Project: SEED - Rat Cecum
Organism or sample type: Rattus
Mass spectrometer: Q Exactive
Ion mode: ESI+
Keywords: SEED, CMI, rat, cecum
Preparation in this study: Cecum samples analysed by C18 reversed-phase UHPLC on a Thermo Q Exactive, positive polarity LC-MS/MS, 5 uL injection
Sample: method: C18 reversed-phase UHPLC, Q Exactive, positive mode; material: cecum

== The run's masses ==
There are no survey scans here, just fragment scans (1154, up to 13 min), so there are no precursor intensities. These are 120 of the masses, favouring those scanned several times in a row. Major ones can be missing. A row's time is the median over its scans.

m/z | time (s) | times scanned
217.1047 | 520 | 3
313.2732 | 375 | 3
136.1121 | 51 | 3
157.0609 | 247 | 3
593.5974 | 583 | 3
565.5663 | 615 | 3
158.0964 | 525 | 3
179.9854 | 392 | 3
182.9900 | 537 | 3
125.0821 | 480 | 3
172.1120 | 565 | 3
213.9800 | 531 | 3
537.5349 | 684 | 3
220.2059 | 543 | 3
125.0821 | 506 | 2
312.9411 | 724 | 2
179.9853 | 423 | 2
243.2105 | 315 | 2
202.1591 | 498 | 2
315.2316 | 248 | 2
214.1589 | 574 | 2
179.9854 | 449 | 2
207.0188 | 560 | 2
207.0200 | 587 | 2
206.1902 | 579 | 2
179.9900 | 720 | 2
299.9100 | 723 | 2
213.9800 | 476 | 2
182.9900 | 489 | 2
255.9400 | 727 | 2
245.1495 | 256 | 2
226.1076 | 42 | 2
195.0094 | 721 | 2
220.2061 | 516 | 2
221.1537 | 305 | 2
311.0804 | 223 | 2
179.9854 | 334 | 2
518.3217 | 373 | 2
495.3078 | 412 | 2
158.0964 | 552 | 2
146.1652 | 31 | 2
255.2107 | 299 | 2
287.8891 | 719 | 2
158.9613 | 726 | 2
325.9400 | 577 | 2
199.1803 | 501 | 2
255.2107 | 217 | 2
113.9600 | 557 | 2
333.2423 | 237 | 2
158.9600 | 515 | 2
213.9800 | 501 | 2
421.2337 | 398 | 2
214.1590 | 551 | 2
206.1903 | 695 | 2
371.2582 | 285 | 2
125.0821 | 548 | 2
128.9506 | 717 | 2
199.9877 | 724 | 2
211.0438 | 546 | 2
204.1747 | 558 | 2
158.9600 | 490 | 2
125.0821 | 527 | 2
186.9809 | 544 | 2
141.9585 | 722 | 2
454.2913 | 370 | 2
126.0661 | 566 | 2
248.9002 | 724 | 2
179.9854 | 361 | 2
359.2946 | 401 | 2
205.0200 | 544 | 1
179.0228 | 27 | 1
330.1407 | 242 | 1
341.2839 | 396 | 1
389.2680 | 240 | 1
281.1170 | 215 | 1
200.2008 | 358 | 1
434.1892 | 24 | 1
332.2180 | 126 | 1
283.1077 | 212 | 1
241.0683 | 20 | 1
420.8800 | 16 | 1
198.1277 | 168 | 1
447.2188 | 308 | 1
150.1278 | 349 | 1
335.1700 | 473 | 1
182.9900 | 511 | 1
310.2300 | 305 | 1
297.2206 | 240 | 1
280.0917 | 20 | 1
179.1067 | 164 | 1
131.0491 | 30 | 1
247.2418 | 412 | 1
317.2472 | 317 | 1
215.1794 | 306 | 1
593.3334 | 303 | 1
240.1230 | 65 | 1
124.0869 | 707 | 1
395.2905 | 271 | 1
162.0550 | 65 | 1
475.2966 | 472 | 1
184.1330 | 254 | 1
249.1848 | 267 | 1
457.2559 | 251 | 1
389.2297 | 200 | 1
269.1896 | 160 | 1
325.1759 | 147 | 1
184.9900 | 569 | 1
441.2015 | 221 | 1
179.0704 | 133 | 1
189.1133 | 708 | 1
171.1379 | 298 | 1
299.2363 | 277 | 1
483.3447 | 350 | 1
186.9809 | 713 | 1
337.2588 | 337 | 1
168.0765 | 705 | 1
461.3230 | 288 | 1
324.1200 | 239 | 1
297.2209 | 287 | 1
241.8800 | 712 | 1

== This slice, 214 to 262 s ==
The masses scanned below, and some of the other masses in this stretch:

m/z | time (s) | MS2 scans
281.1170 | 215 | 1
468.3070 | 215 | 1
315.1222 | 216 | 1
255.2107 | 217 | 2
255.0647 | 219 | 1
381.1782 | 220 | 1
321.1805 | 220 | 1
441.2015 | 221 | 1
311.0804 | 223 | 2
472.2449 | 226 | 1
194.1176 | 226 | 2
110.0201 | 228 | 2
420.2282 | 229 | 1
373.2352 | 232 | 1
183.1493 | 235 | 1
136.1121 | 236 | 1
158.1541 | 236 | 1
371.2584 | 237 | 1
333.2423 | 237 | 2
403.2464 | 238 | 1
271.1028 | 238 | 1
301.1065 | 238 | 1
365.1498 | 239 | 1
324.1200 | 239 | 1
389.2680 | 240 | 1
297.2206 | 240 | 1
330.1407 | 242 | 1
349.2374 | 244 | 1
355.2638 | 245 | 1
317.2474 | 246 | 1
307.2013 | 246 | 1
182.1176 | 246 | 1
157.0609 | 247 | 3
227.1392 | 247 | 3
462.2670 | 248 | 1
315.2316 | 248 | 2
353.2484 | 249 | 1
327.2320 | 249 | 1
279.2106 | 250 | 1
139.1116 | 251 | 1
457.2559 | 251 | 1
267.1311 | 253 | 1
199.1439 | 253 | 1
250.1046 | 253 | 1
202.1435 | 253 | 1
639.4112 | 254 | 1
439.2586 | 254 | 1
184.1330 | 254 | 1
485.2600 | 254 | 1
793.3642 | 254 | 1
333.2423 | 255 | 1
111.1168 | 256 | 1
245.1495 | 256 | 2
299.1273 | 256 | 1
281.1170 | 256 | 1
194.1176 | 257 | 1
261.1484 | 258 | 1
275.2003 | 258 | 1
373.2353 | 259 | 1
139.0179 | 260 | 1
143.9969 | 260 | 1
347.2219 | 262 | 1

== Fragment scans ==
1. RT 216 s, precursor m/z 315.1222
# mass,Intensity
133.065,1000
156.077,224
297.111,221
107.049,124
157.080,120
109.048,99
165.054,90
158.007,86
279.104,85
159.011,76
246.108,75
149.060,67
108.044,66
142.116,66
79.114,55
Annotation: Tentatively 4'-Hydroxyenterolactone, O=C1OCC(Cc2ccc(O)c(O)c2)C1Cc1cccc(O)c1 or a related isomer (C18H18O5, [M+H]+). Estimated probability 0.52. Likely class: Furanoid lignans.
Peaks:
m/z 165.054 C9H9O3+
m/z 149.060 C9H9O2+
m/z 133.065 C9H9O+
m/z 107.049 C7H7O+

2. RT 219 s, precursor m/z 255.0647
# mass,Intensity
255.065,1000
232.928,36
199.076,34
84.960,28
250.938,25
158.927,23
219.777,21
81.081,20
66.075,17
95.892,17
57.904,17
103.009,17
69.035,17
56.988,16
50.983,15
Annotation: Composition C15H11O4+; not identified further. A better scan would help confirm this.

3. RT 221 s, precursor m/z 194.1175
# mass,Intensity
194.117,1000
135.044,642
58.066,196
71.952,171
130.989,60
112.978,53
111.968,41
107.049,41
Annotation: Ion C11H16NO2+, likely [M]+ of C11H16NO2; structure open. Estimated probability 0.81.
Peaks:
m/z 194.117 precursor
m/z 135.044 C8H7O2+
m/z 107.049 C7H7O+
m/z 58.066 C3H8N+
Ranked candidates for C11H16NO2 [M]+:
(4-carboxyphenyl)methyl-trimethylazanium, C[N+](C)(C)Cc1ccc(C(=O)O)cc1 0.48
(3-carboxyphenyl)methyl-trimethylazanium, C[N+](C)(C)Cc1cccc(C(=O)O)c1 0.03
other 0.49

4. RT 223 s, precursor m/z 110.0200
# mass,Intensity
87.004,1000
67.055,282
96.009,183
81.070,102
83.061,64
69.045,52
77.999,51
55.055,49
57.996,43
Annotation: Likely inorganic or metal-containing ion. A better scan would help confirm this. Estimated probability 0.90.

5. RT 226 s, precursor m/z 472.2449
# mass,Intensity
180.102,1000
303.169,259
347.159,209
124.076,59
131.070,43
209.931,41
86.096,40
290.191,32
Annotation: Fragments with one fitting formula: 124.076 C7H10NO+. Formula candidates: C25H34N3O6+ 0.09.

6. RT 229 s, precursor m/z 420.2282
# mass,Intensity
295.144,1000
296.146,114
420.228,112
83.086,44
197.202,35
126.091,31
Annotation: Ion formula probably C25H30N3O3+. Estimated probability 0.71.
Peaks:
m/z 420.228 precursor
m/z 295.144 C18H19N2O2+
m/z 83.086 C6H11+

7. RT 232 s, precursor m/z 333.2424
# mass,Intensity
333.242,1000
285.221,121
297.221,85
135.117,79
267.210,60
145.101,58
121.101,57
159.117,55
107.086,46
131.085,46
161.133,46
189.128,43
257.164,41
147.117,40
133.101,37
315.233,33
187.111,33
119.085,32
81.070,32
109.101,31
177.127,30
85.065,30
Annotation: Tentatively Alfaxalone, CC(=O)C1CCC2C3CCC4CC(O)CCC4(C)C3C(=O)CC12C or a related isomer (C21H32O3, [M+H]+). Estimated probability 0.63. Likely class: Steroids and steroid derivatives.
Peaks:
m/z 333.242 precursor
m/z 315.233 C21H31O2+
m/z 297.221 C21H29O+
m/z 285.221 C20H29O+
m/z 267.210 C20H27+
m/z 189.128 C13H17O+
m/z 187.111 C13H15O+
m/z 177.127 C12H17O+
m/z 161.133 C12H17+
m/z 159.117 C12H15+
m/z 147.117 C11H15+
m/z 145.101 C11H13+
m/z 135.117 C10H15+
m/z 133.101 C10H13+
m/z 131.085 C10H11+
m/z 121.101 C9H13+
m/z 119.085 C9H11+
m/z 109.101 C8H13+
m/z 107.086 C8H11+
m/z 85.065 C5H9O+
m/z 81.070 C6H9+
Ranked candidates for C21H32O3 [M+H]+:
Alfaxalone, CC(=O)C1CCC2C3CCC4CC(O)CCC4(C)C3C(=O)CC12C 0.47
CC(=O)C1CCC2C3CCC4CC(O)CCC4(C)C3C3OC3C12C 0.06
other 0.47

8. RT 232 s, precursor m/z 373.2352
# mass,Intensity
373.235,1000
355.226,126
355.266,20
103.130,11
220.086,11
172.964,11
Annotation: Ion formula probably C21H34NaO4+. Estimated probability 0.89.
Peaks:
m/z 373.235 precursor
m/z 355.226 C21H32NaO3+
Ranked candidates for C21H34O4 [M+Na]+:
CCCCCC(C)(O)C=CC1CCC(=O)C1CC=CCCCC(=O)O 0.12
CCCCCC(C)(O)C=CC1C(O)=CC(O)C1CC=CCCCC=O 0.04
other 0.84

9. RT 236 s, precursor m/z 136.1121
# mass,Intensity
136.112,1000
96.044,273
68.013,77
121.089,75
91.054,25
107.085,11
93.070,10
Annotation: Composition C9H14N+; not identified further.

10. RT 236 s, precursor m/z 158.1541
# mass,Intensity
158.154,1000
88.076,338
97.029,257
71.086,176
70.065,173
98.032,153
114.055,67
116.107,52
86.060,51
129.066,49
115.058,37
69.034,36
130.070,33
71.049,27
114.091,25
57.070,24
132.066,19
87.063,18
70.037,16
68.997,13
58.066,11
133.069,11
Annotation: Ion C9H20NO+, likely [M+H]+ of C9H19NO; structure open. Estimated probability 0.87.
Peaks:
m/z 158.154 precursor
m/z 116.107 C6H14NO+
m/z 114.091 C6H12NO+
m/z 88.076 C4H10NO+
m/z 86.060 C4H8NO+
m/z 71.086 C5H11+
m/z 71.049 C4H7O+
m/z 70.065 C4H8N+
m/z 69.034 C4H5O+
m/z 57.070 C4H9+

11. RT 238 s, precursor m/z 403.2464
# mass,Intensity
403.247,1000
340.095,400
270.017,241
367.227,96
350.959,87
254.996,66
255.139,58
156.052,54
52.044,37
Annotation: Ion formula probably C24H35O5+. A better scan would help confirm this.

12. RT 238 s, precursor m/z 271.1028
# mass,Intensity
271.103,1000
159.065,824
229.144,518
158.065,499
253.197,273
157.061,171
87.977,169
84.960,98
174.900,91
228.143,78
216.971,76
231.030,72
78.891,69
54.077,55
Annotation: Fragments with one fitting formula: 157.061 C6H9N2O3+.

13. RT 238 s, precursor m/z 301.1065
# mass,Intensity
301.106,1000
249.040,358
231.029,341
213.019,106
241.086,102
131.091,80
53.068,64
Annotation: Ion formula probably C17H17O5+. This ion alone may not settle the call. Estimated probability 0.54.
Peaks:
m/z 301.106 precursor
m/z 241.086 C15H13O3+
m/z 231.029 C12H7O5+

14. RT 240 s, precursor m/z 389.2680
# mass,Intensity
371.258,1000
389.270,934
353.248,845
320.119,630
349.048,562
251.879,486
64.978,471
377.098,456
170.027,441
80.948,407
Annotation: Ion formula probably C24H37O4+.

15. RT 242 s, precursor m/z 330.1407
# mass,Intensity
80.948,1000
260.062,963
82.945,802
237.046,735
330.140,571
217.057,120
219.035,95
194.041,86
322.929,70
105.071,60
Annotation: Composition C12H20N5O6+; not identified further. This ion alone may not settle the call. Some main peaks are unassigned, so the spectrum may be mixed.

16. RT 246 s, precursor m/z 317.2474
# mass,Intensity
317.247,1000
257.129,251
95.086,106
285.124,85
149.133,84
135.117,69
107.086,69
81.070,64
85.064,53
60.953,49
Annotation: Ion formula probably C21H33O2+. Estimated probability 0.85.
Peaks:
m/z 317.247 precursor
m/z 149.133 C11H17+
m/z 135.117 C10H15+
m/z 107.086 C8H11+
m/z 95.086 C7H11+
m/z 85.064 C5H9O+
m/z 81.070 C6H9+
Ranked candidates for C21H32O2 [M+H]+:
COC(=O)C1=CC2CCC3C4CCCC4(C)CCC3C2(C)CC1 0.11
CC12CCCC1C1CCC3=CC4(CCC3(C)C1CC2)OCCO4 0.09
pregnenolone, CC(=O)C1CCC2C3CC=C4CC(O)CCC4(C)C3CCC12C 0.08
3-Ethynyl-5alpha-androstane-3beta,17beta-diol, C#CC1(O)CCC2(C)C(CCC3C4CCC(O)C4(C)CCC32)C1 0.05
COC(=O)C1CCC2(C)C(=CCC3C4CCCC4(C)CCC32)C1 0.04
other 0.63

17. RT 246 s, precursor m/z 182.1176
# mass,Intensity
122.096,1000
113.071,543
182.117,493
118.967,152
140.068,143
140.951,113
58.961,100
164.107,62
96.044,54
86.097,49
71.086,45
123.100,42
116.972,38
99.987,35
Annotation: Ion C10H16NO2+, likely [M+H]+ of C10H15NO2; structure open.

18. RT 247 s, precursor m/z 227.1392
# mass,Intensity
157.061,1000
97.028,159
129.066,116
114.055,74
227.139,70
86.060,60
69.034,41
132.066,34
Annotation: [M+H]+ of C11H18N2O3, probably pentobarbital, CCCC(C)C1(CC)C(=O)NC(=O)NC1=O. Estimated probability 0.74. Likely class: Azolidines.
Peaks:
m/z 227.139 precursor
m/z 157.061 C6H9N2O3+ from *C1(CC)C(=O)NC(=O)NC1=O
m/z 129.066 C5H9N2O2+
m/z 114.055 C5H8NO2+
m/z 97.028 C5H5O2+
m/z 86.060 C4H8NO+
m/z 69.034 C4H5O+
Ranked candidates for C11H18N2O3 [M+H]+:
pentobarbital, CCCC(C)C1(CC)C(=O)NC(=O)NC1=O 0.74
other 0.26

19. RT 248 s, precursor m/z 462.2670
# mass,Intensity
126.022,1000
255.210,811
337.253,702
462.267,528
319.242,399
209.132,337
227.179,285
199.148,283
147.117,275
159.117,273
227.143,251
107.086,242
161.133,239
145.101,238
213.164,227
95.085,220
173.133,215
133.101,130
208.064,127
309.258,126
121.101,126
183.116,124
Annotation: Ion formula probably C26H40NO4S+. Estimated probability 0.64.
Peaks:
m/z 462.267 precursor
m/z 337.253 C24H33O+
m/z 319.242 C24H31+
m/z 309.258 C23H33+
m/z 255.210 C19H27+
m/z 227.179 C17H23+
m/z 227.143 C16H19O+
m/z 213.164 C16H21+
m/z 209.132 C16H17+
m/z 208.064 C7H14NO4S+
m/z 199.148 C15H19+
m/z 183.116 C14H15+
m/z 173.133 C13H17+
m/z 161.133 C12H17+
m/z 159.117 C12H15+
m/z 147.117 C11H15+
m/z 145.101 C11H13+
m/z 133.101 C10H13+
m/z 126.022 C2H8NO3S+
m/z 121.101 C9H13+
m/z 107.086 C8H11+
m/z 95.085 C7H11+

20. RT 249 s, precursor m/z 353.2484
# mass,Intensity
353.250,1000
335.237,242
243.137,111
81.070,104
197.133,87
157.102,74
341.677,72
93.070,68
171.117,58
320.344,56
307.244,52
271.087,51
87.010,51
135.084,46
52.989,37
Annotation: Ion formula probably C24H33O2+. A better scan would help confirm this. Estimated probability 0.85.
Peaks:
m/z 353.250 precursor
m/z 335.237 C24H31O+
m/z 243.137 C16H19O2+
m/z 197.133 C15H17+
m/z 171.117 C13H15+
m/z 157.102 C12H13+
m/z 93.070 C7H9+
m/z 81.070 C6H9+
Ranked candidates for C24H36O4 [M+H-2H2O]+:
3,12-Diketocholanic acid, CC(CCC(=O)O)C1CCC2C3CCC4CC(=O)CCC4(C)C3CC(=O)C12C 0.25
3,7-Diketocholanic acid, CC(CCC(=O)O)C1CCC2C3C(=O)CC4CC(=O)CCC4(C)C3CCC12C 0.05
other 0.70

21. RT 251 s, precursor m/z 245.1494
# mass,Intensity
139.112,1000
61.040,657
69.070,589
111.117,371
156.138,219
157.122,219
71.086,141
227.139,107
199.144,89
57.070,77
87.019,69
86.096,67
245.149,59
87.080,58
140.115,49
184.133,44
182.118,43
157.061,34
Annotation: [M+H]+ of C11H20N2O4; best candidate, uncertain: 2-(carbamoylcarbamoyl)-2-ethyl-3-methylhexanoic acid, CCCC(C)C(CC)(C(=O)O)C(=O)NC(N)=O. Estimated probability 0.67. Likely class: Carboxylic acids and derivatives.
Peaks:
m/z 245.149 precursor
m/z 227.139 C11H19N2O3+
m/z 199.144 C10H19N2O2+
m/z 184.133 C10H18NO2+
m/z 182.118 C10H16NO2+
m/z 157.122 C9H17O2+
m/z 156.138 C9H18NO+
m/z 139.112 C9H15O+
m/z 111.117 C8H15+
m/z 87.080 C5H11O+
m/z 87.019 C2H3N2O2+
m/z 86.096 C5H12N+
m/z 71.086 C5H11+
m/z 69.070 C5H9+
m/z 57.070 C4H9+
Ranked candidates for C11H20N2O4 [M+H]+:
2-(carbamoylcarbamoyl)-2-ethyl-3-methylhexanoic acid, CCCC(C)C(CC)(C(=O)O)C(=O)NC(N)=O 0.67
other 0.33

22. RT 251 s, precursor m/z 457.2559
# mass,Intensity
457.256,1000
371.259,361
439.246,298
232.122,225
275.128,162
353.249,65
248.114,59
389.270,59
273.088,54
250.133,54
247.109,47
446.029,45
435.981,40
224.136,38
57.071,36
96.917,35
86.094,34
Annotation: Composition C25H38NaO6+; not identified further. A better scan would help confirm this. Estimated probability 0.93.
Peaks:
m/z 457.256 precursor
m/z 439.246 C25H36NaO5+
m/z 371.259 C24H35O3+
m/z 353.249 C24H33O2+
m/z 275.128 C16H19O4+
m/z 250.133 C16H19NaO+•
m/z 57.071 C4H9+

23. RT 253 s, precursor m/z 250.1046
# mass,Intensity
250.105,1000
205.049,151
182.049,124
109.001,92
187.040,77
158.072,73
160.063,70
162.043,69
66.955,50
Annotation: Composition C11H17NNaO4+; not identified further. This ion alone may not settle the call.

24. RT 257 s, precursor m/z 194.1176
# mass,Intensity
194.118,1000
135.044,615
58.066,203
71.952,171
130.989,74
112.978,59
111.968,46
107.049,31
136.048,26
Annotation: Ion C11H16NO2+, likely [M]+ of C11H16NO2; structure open. Estimated probability 0.81.
Peaks:
m/z 194.118 precursor
m/z 135.044 C8H7O2+
m/z 107.049 C7H7O+
m/z 58.066 C3H8N+
Ranked candidates for C11H16NO2 [M]+:
(4-carboxyphenyl)methyl-trimethylazanium, C[N+](C)(C)Cc1ccc(C(=O)O)cc1 0.48
(3-carboxyphenyl)methyl-trimethylazanium, C[N+](C)(C)Cc1cccc(C(=O)O)c1 0.03
other 0.49

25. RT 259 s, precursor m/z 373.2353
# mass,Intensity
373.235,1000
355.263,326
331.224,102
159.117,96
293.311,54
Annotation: Ion formula probably C21H34NaO4+. A better scan would help confirm this.

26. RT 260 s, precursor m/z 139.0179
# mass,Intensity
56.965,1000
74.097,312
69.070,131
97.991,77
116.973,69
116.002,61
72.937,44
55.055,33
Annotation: Likely inorganic or metal-containing ion. Estimated probability 0.80.

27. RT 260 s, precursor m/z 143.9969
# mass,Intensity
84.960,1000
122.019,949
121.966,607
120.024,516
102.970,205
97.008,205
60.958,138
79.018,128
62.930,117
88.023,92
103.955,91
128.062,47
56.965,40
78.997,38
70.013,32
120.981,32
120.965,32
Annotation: Likely inorganic or metal-containing ion. A better scan would help confirm this. Estimated probability 0.78.

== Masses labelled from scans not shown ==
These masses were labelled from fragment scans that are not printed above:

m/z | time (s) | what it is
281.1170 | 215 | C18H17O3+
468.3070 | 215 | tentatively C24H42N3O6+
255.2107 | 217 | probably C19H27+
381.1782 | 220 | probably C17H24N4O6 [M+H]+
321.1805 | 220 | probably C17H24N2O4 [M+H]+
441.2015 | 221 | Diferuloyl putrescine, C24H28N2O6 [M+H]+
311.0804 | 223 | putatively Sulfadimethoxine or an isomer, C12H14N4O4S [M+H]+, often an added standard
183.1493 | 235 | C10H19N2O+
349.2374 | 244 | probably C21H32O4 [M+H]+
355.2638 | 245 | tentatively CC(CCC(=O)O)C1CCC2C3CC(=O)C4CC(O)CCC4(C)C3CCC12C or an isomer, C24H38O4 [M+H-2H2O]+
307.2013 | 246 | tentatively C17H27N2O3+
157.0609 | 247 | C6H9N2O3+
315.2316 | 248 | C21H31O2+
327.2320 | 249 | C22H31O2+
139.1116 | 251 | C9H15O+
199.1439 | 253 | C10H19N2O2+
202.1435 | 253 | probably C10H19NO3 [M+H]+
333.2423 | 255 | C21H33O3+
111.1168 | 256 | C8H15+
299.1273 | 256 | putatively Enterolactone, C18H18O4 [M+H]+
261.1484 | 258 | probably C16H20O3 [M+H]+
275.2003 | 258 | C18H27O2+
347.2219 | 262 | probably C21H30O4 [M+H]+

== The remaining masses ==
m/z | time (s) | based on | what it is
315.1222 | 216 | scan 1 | tentatively 4'-Hydroxyenterolactone or an isomer, C18H18O5 [M+H]+
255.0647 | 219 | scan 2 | probably C15H11O4+
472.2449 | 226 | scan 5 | unknown
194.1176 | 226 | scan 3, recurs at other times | probably C11H16NO2 [M]+ (perhaps background, or a peak's tail)
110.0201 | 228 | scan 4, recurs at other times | probably an inorganic or metal-containing ion (perhaps background, or a peak's tail)
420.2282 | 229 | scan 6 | tentatively C25H30N3O3+
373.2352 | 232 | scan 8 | tentatively C21H34NaO4+
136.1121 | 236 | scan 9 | probably C9H14N+
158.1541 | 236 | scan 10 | probably C9H19NO [M+H]+
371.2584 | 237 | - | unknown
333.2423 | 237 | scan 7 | tentatively Alfaxalone or an isomer, C21H32O3 [M+H]+
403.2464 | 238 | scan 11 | tentatively C24H35O5+
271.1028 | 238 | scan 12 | unknown
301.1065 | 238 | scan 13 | tentatively C17H17O5+
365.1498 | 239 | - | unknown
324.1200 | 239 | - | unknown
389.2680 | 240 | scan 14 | tentatively C24H37O4+
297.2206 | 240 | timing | probably [M+H-2H2O]+ of the molecule that gives 333.2423 (tentatively Alfaxalone or an isomer)
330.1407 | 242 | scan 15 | probably C12H20N5O6+ (the spectrum may be mixed)
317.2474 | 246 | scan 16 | tentatively C21H33O2+
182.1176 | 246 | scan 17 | probably C10H15NO2 [M+H]+
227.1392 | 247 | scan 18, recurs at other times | likely pentobarbital, C11H18N2O3 [M+H]+ (perhaps background, or a peak's tail)
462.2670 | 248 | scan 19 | tentatively C26H40NO4S+
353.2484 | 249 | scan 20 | tentatively C24H33O2+
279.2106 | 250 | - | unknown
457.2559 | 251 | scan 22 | probably C25H38NaO6+
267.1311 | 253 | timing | probably [M+Na]+ of the molecule that gives 245.1495 (C11H20N2O4)
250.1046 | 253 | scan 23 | probably C11H17NNaO4+
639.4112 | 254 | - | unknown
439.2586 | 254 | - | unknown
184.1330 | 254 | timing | probably [M+H-H2O]+ of the molecule that gives 202.1435 (C10H19NO3)
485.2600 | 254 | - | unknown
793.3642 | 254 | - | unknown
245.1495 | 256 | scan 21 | tentatively 2-(carbamoylcarbamoyl)-2-ethyl-3-methylhexanoic acid, C11H20N2O4 [M+H]+
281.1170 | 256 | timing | probably [M+H-H2O]+ of the molecule that gives 299.1273 (putatively Enterolactone)
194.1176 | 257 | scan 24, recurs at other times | probably C11H16NO2 [M]+ (perhaps background, or a peak's tail)
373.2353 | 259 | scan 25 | tentatively C21H34NaO4+
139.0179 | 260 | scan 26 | probably an inorganic or metal-containing ion
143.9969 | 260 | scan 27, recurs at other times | probably an inorganic or metal-containing ion (perhaps background, or a peak's tail)

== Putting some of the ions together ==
- At 237 s, 2 masses probably come from one molecule, tentatively Alfaxalone or an isomer (C21H32O3): 333.2423 [M+H]+ and 297.2206 [M+H-2H2O]+.
- At 253 s, 2 masses probably come from one molecule, C10H19NO3: 202.1435 [M+H]+ and 184.1330 [M+H-H2O]+.
- At 256 s, 2 masses probably come from one molecule, tentatively 2-(carbamoylcarbamoyl)-2-ethyl-3-methylhexanoic acid (C11H20N2O4): 245.1495 [M+H]+ and 267.1311 [M+Na]+.
- At 256 s, 2 masses probably come from one molecule, putatively Enterolactone (C18H18O4): 299.1273 [M+H]+ and 281.1170 [M+H-H2O]+.